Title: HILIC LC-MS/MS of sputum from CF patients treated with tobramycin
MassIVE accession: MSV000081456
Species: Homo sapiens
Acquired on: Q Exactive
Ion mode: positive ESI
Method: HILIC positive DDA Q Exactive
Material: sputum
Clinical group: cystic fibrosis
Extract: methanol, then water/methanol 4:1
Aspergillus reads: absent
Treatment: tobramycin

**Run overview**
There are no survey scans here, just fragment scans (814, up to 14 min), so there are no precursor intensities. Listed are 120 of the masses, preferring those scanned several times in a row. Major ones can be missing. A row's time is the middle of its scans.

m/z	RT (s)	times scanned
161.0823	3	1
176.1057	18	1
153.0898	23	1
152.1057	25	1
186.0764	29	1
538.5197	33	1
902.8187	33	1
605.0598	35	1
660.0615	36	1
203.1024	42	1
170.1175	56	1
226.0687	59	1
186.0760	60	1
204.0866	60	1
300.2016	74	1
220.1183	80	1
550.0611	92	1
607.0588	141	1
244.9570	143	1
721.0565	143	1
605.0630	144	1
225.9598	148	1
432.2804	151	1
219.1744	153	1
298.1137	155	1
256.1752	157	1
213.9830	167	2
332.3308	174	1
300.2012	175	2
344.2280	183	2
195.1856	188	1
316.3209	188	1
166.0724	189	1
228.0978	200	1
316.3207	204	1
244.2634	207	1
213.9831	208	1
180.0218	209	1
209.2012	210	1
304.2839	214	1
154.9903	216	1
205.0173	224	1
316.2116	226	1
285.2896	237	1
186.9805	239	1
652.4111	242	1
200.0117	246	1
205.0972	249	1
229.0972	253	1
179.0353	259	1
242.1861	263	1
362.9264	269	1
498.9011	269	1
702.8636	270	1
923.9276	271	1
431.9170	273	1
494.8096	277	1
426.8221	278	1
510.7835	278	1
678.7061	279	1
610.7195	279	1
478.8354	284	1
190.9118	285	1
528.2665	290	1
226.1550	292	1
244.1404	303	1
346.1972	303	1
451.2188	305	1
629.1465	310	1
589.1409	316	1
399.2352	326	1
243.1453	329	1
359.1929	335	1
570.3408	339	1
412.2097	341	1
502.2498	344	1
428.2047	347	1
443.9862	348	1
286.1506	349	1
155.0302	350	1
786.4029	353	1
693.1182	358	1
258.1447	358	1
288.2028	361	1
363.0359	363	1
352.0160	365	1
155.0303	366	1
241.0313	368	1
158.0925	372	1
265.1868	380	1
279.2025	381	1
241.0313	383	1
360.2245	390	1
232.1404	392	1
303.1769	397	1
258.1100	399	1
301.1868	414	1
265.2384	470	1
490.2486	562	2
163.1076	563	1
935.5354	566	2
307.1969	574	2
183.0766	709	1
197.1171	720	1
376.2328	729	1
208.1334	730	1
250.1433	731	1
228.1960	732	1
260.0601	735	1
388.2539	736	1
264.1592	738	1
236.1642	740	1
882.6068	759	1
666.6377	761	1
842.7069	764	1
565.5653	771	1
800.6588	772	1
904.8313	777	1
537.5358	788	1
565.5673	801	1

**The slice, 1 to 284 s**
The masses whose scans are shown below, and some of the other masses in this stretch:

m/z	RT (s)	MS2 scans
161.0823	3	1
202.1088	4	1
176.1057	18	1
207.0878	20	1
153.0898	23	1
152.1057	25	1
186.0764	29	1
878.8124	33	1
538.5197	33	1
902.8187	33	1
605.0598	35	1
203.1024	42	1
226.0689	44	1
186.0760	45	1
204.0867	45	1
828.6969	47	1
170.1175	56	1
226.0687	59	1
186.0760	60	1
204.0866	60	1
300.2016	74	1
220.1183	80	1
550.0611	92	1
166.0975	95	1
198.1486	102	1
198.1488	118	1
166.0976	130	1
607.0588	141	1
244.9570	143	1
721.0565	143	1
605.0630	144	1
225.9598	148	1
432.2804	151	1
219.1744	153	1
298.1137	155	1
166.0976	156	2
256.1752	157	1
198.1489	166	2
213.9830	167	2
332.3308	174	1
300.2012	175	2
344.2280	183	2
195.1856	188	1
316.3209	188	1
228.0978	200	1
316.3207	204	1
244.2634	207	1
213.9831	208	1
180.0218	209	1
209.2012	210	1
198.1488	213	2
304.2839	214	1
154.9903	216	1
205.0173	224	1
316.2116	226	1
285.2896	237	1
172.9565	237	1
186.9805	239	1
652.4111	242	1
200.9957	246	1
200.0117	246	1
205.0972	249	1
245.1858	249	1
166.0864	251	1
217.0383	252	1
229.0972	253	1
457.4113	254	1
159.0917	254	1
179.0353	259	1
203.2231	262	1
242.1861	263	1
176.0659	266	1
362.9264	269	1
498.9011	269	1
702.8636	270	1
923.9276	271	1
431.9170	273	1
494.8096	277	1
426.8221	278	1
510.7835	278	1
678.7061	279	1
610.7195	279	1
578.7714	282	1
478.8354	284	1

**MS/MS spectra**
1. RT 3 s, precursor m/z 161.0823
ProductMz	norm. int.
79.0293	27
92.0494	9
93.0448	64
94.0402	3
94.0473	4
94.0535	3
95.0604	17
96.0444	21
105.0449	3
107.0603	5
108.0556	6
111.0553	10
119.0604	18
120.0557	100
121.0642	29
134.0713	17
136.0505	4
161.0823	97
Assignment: Ion formula C8H9N4+; adduct and structure open.
Assigned peaks: 161.0823 = precursor; 134.0713 = C7H8N3+ loss of HCN; 121.0642 = C6H7N3+•; 120.0557 = C6H6N3+ loss of C2H3N; 119.0604 = C7H7N2+ loss of CH2N2; 108.0556 = C5H6N3+ loss of C3H3N; 107.0603 = C6H7N2+ loss of C2H2N2; 95.0604 = C5H7N2+ loss of C3H2N2; 93.0448 = C5H5N2+ loss of C3H4N2; 92.0494 = C6H6N+ loss of C2H3N3; 79.0293 = C4H3N2+ loss of C4H6N2

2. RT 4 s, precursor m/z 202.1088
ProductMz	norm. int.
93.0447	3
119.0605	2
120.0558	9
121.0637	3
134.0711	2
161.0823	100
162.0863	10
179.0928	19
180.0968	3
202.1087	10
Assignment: Ion formula C10H12N5+; adduct and structure open.
Assigned peaks: 202.1087 = precursor; 161.0823 = C8H9N4+ loss of C2H3N; 120.0558 = C6H6N3+ loss of C4H6N2

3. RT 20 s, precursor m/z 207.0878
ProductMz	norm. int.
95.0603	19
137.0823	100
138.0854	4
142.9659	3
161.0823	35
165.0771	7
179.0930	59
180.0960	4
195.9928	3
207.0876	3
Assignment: Ion formula C9H11N4O2+; adduct and structure open.
Assigned peaks: 207.0876 = precursor; 179.0930 = C8H11N4O+ loss of CO; 165.0771 = C7H9N4O+ loss of C2H2O; 161.0823 = C8H9N4+ loss of CH2O2; 137.0823 = C6H9N4+ loss of C3H2O2; 95.0603 = C5H7N2+

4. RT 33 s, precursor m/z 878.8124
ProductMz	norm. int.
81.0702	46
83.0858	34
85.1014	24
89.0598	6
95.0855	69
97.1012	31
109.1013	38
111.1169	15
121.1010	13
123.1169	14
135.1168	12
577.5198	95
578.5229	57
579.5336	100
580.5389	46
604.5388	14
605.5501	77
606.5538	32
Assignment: triacylglycerol; TG 52:1; C55H104O6; [M+NH4]+.
Assigned peaks: 605.5501 = C39H73O4+; 579.5336 = C37H71O4+; 577.5198 = C37H69O4+; 135.1168 = C10H15+; 123.1169 = C9H15+; 121.1010 = C9H13+; 111.1169 = C8H15+; 109.1013 = C8H13+; 97.1012 = C7H13+; 95.0855 = C7H11+; 85.1014 = C6H13+; 83.0858 = C6H11+; 81.0702 = C6H9+

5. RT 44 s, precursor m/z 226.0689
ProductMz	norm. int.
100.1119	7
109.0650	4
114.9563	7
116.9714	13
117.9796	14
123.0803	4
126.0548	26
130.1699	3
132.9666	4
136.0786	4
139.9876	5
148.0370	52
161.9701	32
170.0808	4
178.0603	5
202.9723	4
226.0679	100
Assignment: Ion formula C8H13NNaO5+; adduct and structure open. Another ion of the same compound would help confirm this.
Assigned peaks: 226.0679 = precursor; 148.0370 = C6H7NNaO2+ loss of C2H6O3; 126.0548 = C6H8NO2+; 123.0803 = C8H11O+; 109.0650 = C7H9O+

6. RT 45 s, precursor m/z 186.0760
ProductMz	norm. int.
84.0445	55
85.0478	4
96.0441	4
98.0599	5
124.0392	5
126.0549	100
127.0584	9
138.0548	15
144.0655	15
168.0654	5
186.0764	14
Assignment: Ion formula C8H12NO4+; adduct and structure open.
Assigned peaks: 186.0764 = precursor; 168.0654 = C8H10NO3+ loss of H2O; 144.0655 = C6H10NO3+ loss of C2H2O; 138.0548 = C7H8NO2+ loss of CH4O2; 126.0549 = C6H8NO2+ loss of C2H4O2; 124.0392 = C6H6NO2+ loss of C2H6O2; 98.0599 = C5H8NO+ loss of C3H4O3; 96.0441 = C5H6NO+ loss of C3H6O3; 84.0445 = C4H6NO+

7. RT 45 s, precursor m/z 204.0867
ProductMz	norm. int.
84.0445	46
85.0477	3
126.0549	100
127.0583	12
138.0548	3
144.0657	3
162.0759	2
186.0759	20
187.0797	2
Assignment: Ion formula C8H14NO5+; adduct and structure open.
Assigned peaks: 186.0759 = C8H12NO4+ loss of H2O; 126.0549 = C6H8NO2+ loss of C2H6O3; 84.0445 = C4H6NO+

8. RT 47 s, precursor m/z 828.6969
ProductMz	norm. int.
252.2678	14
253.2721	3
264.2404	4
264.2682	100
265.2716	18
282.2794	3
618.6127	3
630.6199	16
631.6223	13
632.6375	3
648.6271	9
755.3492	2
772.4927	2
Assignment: [M+H]+ of HexCer 42:1;O3, C48H93NO9.
Assigned peaks: 648.6271 = C42H82NO3+; 630.6199 = C42H80NO2+; 264.2682 = C18H34N+; 252.2678 = C17H34N+

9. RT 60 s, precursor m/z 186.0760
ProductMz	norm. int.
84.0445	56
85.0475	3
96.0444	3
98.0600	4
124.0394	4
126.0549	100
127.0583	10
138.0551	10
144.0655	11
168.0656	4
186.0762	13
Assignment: Ion formula C8H12NO4+; adduct and structure open.
Assigned peaks: 186.0762 = precursor; 168.0656 = C8H10NO3+ loss of H2O; 144.0655 = C6H10NO3+ loss of C2H2O; 138.0551 = C7H8NO2+ loss of CH4O2; 126.0549 = C6H8NO2+ loss of C2H4O2; 124.0394 = C6H6NO2+ loss of C2H6O2; 84.0445 = C4H6NO+

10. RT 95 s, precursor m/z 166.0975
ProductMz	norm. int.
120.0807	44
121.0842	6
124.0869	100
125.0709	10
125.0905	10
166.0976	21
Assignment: Ion C8H12N3O+, likely [M+H]+ of C8H11N3O; structure open. Class: Organonitrogen compounds.
Structure candidates for C8H11N3O [M+H]+, most likely first: N-(4,6-dimethylpyrimidin-2-yl)acetamide, CC(=O)Nc1nc(C)cc(C)n1, p=0.21; something else, p=0.79
Assigned peaks: 166.0976 = precursor; 125.0709 = C6H9N2O+ loss of C2H3N; 124.0869 = C6H10N3+ loss of C2H2O

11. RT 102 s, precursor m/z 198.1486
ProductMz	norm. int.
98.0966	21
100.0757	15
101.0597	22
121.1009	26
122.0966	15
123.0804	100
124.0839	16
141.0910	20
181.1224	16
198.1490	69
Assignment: Ion formula C11H20NO2+; adduct and structure open.
Assigned peaks: 198.1490 = precursor; 181.1224 = C11H17O2+ loss of NH3; 141.0910 = C8H13O2+ loss of C3H7N; 123.0804 = C8H11O+ loss of C3H9NO; 122.0966 = C8H12N+ loss of C3H8O2; 121.1009 = C9H13+ loss of C2H7NO2; 101.0597 = C5H9O2+ loss of C6H11N; 100.0757 = C5H10NO+ loss of C6H10O; 98.0966 = C6H12N+

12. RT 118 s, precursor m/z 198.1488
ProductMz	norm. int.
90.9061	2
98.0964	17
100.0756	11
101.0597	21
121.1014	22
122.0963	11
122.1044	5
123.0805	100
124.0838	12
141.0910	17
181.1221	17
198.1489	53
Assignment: Ion formula C11H20NO2+; adduct and structure open.
Assigned peaks: 198.1489 = precursor; 181.1221 = C11H17O2+ loss of NH3; 141.0910 = C8H13O2+ loss of C3H7N; 123.0805 = C8H11O+ loss of C3H9NO; 122.0963 = C8H12N+ loss of C3H8O2; 121.1014 = C9H13+ loss of C2H7NO2; 101.0597 = C5H9O2+ loss of C6H11N; 100.0756 = C5H10NO+ loss of C6H10O; 98.0964 = C6H12N+

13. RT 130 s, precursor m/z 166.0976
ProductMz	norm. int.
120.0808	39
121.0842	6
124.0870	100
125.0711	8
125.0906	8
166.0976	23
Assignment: Ion C8H12N3O+, likely [M+H]+ of C8H11N3O; structure open. Class: Organonitrogen compounds.
Structure candidates for C8H11N3O [M+H]+, most likely first: N-(4,6-dimethylpyrimidin-2-yl)acetamide, CC(=O)Nc1nc(C)cc(C)n1, p=0.21; something else, p=0.79
Assigned peaks: 166.0976 = precursor; 125.0711 = C6H9N2O+ loss of C2H3N; 124.0870 = C6H10N3+ loss of C2H2O

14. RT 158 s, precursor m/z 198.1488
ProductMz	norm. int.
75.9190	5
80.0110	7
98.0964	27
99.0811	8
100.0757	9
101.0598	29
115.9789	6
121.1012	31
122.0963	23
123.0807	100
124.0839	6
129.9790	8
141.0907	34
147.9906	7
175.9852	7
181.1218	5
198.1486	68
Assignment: Ion formula C11H20NO2+; adduct and structure open.
Assigned peaks: 198.1486 = precursor; 181.1218 = C11H17O2+ loss of NH3; 141.0907 = C8H13O2+ loss of C3H7N; 123.0807 = C8H11O+ loss of C3H9NO; 122.0963 = C8H12N+ loss of C3H8O2; 121.1012 = C9H13+ loss of C2H7NO2; 101.0598 = C5H9O2+ loss of C6H11N; 100.0757 = C5H10NO+ loss of C6H10O; 99.0811 = C6H11O+ loss of C5H9NO; 98.0964 = C6H12N+

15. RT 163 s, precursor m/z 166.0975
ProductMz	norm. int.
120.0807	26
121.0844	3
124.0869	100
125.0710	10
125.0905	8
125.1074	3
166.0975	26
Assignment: Ion C8H12N3O+, likely [M+H]+ of C8H11N3O; structure open.
Assigned peaks: 166.0975 = precursor; 125.0710 = C6H9N2O+ loss of C2H3N; 124.0869 = C6H10N3+ loss of C2H2O

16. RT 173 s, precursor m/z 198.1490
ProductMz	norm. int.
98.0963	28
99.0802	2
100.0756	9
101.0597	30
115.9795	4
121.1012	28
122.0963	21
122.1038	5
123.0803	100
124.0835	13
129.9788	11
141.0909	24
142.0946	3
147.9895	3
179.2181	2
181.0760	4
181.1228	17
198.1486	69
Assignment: Ion formula C11H20NO2+; adduct and structure open.
Assigned peaks: 198.1486 = precursor; 181.1228 = C11H17O2+ loss of NH3; 141.0909 = C8H13O2+ loss of C3H7N; 123.0803 = C8H11O+ loss of C3H9NO; 122.0963 = C8H12N+ loss of C3H8O2; 121.1012 = C9H13+ loss of C2H7NO2; 101.0597 = C5H9O2+ loss of C6H11N; 100.0756 = C5H10NO+ loss of C6H10O; 98.0963 = C6H12N+

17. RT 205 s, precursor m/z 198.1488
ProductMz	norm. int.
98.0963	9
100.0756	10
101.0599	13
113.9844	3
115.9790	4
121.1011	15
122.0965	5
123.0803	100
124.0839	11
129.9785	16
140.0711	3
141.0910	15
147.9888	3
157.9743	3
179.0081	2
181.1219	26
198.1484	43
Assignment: Ion formula C11H20NO2+; adduct and structure open.
Assigned peaks: 198.1484 = precursor; 181.1219 = C11H17O2+ loss of NH3; 141.0910 = C8H13O2+ loss of C3H7N; 123.0803 = C8H11O+ loss of C3H9NO; 122.0965 = C8H12N+ loss of C3H8O2; 121.1011 = C9H13+ loss of C2H7NO2; 101.0599 = C5H9O2+ loss of C6H11N; 100.0756 = C5H10NO+ loss of C6H10O; 98.0963 = C6H12N+

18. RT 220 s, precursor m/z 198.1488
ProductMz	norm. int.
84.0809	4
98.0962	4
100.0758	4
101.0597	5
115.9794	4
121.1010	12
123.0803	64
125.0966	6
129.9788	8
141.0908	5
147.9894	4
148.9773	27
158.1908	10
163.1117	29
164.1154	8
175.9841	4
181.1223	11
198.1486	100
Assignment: Ion formula C11H20NO2+; adduct and structure open.
Assigned peaks: 198.1486 = precursor; 181.1223 = C11H17O2+ loss of NH3; 163.1117 = C11H15O+ loss of H2O + NH3; 141.0908 = C8H13O2+ loss of C3H7N; 125.0966 = C8H13O+ loss of C3H7NO; 123.0803 = C8H11O+ loss of C3H9NO; 121.1010 = C9H13+ loss of C2H7NO2; 101.0597 = C5H9O2+ loss of C6H11N; 100.0758 = C5H10NO+ loss of C6H10O; 98.0962 = C6H12N+; 84.0809 = C5H10N+

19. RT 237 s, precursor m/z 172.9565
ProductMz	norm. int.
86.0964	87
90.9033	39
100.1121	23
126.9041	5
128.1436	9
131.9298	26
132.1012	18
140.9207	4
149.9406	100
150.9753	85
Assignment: Reads as inorganic or metal-containing ion.

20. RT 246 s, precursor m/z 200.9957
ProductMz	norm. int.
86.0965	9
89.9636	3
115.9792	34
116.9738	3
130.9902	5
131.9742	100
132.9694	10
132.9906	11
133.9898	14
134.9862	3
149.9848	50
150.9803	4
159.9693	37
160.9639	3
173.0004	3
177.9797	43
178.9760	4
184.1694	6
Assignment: Reads as inorganic or metal-containing ion.

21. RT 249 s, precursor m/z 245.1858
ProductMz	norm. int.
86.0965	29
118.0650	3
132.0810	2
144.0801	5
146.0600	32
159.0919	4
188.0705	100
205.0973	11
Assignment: Ion formula C12H25N2O3+; adduct and structure open. This scan alone may not settle the call. Some main peaks are unassigned, so the spectrum may be mixed.

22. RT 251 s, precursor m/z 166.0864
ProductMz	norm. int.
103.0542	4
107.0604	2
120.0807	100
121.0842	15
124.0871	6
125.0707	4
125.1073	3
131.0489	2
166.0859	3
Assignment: C9H11NO2, seen as [M+H]+. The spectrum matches Phenylalanine, NC(Cc1ccccc1)C(=O)O (MSI level 2).
Assigned peaks: 166.0859 = precursor; 131.0489 = C9H7O+ loss of H2O + NH3; 120.0807 = C8H10N+ loss of CH2O2; 103.0542 = C8H7+ loss of CH5NO2

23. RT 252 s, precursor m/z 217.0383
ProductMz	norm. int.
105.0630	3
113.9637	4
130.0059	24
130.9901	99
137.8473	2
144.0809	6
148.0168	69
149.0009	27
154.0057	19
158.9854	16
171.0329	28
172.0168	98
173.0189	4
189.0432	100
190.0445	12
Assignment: Mass differences fit CO to 189.0432, CH3NO to 172.0168, CH2O2 to 171.0329.

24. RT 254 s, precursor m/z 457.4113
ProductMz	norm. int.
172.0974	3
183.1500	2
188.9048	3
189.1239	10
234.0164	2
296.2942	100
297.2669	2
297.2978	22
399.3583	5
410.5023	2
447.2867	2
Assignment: Ranked ion formulas (unconfirmed): C25H53N4O3+, score 0.30.

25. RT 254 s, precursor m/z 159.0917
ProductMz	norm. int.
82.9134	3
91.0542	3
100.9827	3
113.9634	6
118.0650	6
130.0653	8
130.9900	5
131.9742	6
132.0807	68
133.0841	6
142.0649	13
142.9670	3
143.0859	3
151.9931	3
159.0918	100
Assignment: Ion C10H11N2+, likely [M+H]+ of C10H10N2; structure open.
Structure candidates for C10H10N2 [M+H]+, most likely first: 1,2,3,4-tetrahydropyrrolo[2,3-b]indole, c1ccc2c3c([nH]c2c1)NCC3, p=0.14; something else, p=0.86
Assigned peaks: 159.0918 = precursor; 142.0649 = C10H8N+ loss of NH3; 132.0807 = C9H10N+ loss of HCN; 130.0653 = C9H8N+ loss of CH3N; 118.0650 = C8H8N+ loss of C2H3N; 91.0542 = C7H7+ loss of C3H4N2

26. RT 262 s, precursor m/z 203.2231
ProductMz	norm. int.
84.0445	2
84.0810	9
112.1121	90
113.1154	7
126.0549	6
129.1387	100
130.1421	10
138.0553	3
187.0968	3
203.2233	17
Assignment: Spermine, NCCCNCCCCNCCCN or a close isomer (C10H26N4, [M+H]+).
Structure candidates for C10H26N4 [M+H]+, most likely first: Spermine, NCCCNCCCCNCCCN, p=0.47; something else, p=0.53
Assigned peaks: 203.2233 = precursor; 129.1387 = C7H17N2+ loss of C3H10N2; 84.0810 = C5H10N+

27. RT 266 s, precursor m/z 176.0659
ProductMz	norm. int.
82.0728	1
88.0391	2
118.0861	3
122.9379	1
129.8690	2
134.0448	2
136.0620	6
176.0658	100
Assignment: Low-mass fragments fit 88.0391 C3H6NO2+.

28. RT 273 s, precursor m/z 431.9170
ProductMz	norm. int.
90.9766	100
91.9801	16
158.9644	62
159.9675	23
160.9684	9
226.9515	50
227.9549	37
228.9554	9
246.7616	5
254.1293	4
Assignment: Reads as inorganic or metal-containing ion.

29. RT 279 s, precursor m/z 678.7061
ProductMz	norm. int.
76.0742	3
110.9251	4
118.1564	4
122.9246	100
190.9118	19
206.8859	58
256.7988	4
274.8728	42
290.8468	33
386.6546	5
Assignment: Reads as inorganic or metal-containing ion.

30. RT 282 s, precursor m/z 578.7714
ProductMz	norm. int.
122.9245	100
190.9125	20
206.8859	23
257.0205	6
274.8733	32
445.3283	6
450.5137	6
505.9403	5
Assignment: Reads as inorganic or metal-containing ion.

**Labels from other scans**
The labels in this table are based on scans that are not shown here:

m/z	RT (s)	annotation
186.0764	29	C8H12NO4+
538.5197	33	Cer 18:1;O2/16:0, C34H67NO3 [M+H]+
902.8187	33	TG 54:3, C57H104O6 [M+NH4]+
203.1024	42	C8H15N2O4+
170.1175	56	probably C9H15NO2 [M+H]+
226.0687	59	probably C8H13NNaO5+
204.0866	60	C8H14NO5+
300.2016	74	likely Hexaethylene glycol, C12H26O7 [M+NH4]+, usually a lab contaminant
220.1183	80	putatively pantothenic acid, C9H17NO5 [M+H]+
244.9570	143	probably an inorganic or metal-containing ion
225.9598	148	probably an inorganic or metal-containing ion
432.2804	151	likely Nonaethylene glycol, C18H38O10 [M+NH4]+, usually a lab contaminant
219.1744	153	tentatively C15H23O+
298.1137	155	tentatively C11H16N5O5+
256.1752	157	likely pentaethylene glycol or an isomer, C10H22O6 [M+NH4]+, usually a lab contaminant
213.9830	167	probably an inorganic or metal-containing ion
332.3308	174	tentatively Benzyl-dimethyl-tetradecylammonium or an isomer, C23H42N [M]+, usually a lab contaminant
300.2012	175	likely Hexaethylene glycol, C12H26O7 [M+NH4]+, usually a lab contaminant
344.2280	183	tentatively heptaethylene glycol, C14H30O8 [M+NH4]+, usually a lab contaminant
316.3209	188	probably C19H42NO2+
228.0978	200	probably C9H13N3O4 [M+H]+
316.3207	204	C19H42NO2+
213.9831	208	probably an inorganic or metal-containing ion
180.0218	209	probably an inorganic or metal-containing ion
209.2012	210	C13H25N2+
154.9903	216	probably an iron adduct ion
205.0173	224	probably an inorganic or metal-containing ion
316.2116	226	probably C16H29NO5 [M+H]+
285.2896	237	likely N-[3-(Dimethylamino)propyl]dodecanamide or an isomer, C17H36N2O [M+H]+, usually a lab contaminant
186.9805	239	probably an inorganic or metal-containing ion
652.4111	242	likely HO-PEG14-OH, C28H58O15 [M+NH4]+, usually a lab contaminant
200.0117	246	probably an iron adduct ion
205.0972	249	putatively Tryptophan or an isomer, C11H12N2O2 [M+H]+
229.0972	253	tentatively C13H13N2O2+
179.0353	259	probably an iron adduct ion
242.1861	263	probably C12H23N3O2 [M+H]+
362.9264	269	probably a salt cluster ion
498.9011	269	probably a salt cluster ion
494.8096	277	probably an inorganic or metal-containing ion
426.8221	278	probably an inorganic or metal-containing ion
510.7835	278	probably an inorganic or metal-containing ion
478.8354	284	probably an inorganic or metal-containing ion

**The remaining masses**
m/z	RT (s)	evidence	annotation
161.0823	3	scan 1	C8H9N4+
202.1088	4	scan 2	C10H12N5+
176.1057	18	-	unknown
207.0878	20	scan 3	C9H11N4O2+
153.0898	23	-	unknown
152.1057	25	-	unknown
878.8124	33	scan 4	TG 52:1, C55H104O6 [M+NH4]+
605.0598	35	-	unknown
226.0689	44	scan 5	probably C8H13NNaO5+
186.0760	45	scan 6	C8H12NO4+
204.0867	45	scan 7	C8H14NO5+
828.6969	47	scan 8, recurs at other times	HexCer 42:1;O3, C48H93NO9 [M+H]+ (perhaps background, or a peak's tail)
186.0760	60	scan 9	C8H12NO4+
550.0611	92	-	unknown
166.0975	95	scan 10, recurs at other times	probably C8H11N3O [M+H]+ (perhaps background, or a peak's tail)
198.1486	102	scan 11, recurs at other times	C11H20NO2+ (perhaps background, or a peak's tail)
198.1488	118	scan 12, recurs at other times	C11H20NO2+ (perhaps background, or a peak's tail)
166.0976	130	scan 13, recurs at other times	probably C8H11N3O [M+H]+ (perhaps background, or a peak's tail)
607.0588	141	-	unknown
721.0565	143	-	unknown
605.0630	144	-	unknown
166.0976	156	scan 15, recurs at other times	probably C8H11N3O [M+H]+ (perhaps background, or a peak's tail)
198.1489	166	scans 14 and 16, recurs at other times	C11H20NO2+ (perhaps background, or a peak's tail)
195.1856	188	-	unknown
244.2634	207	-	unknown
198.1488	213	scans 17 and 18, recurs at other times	C11H20NO2+ (perhaps background, or a peak's tail)
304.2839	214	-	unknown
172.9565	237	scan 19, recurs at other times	probably an inorganic or metal-containing ion (perhaps background, or a peak's tail)
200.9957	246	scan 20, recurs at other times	probably an inorganic or metal-containing ion (perhaps background, or a peak's tail)
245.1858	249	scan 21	probably C12H25N2O3+ (the spectrum may be mixed)
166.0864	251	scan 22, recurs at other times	putatively Phenylalanine, C9H11NO2 [M+H]+ (perhaps background, or a peak's tail)
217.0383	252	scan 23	unknown
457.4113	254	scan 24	unknown
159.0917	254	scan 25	probably C10H10N2 [M+H]+
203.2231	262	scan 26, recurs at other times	Spermine or an isomer, C10H26N4 [M+H]+ (perhaps background, or a peak's tail)
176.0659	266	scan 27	unknown
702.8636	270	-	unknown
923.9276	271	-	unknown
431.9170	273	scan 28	probably an inorganic or metal-containing ion
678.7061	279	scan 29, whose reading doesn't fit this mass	unknown
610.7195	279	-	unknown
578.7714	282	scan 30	probably an inorganic or metal-containing ion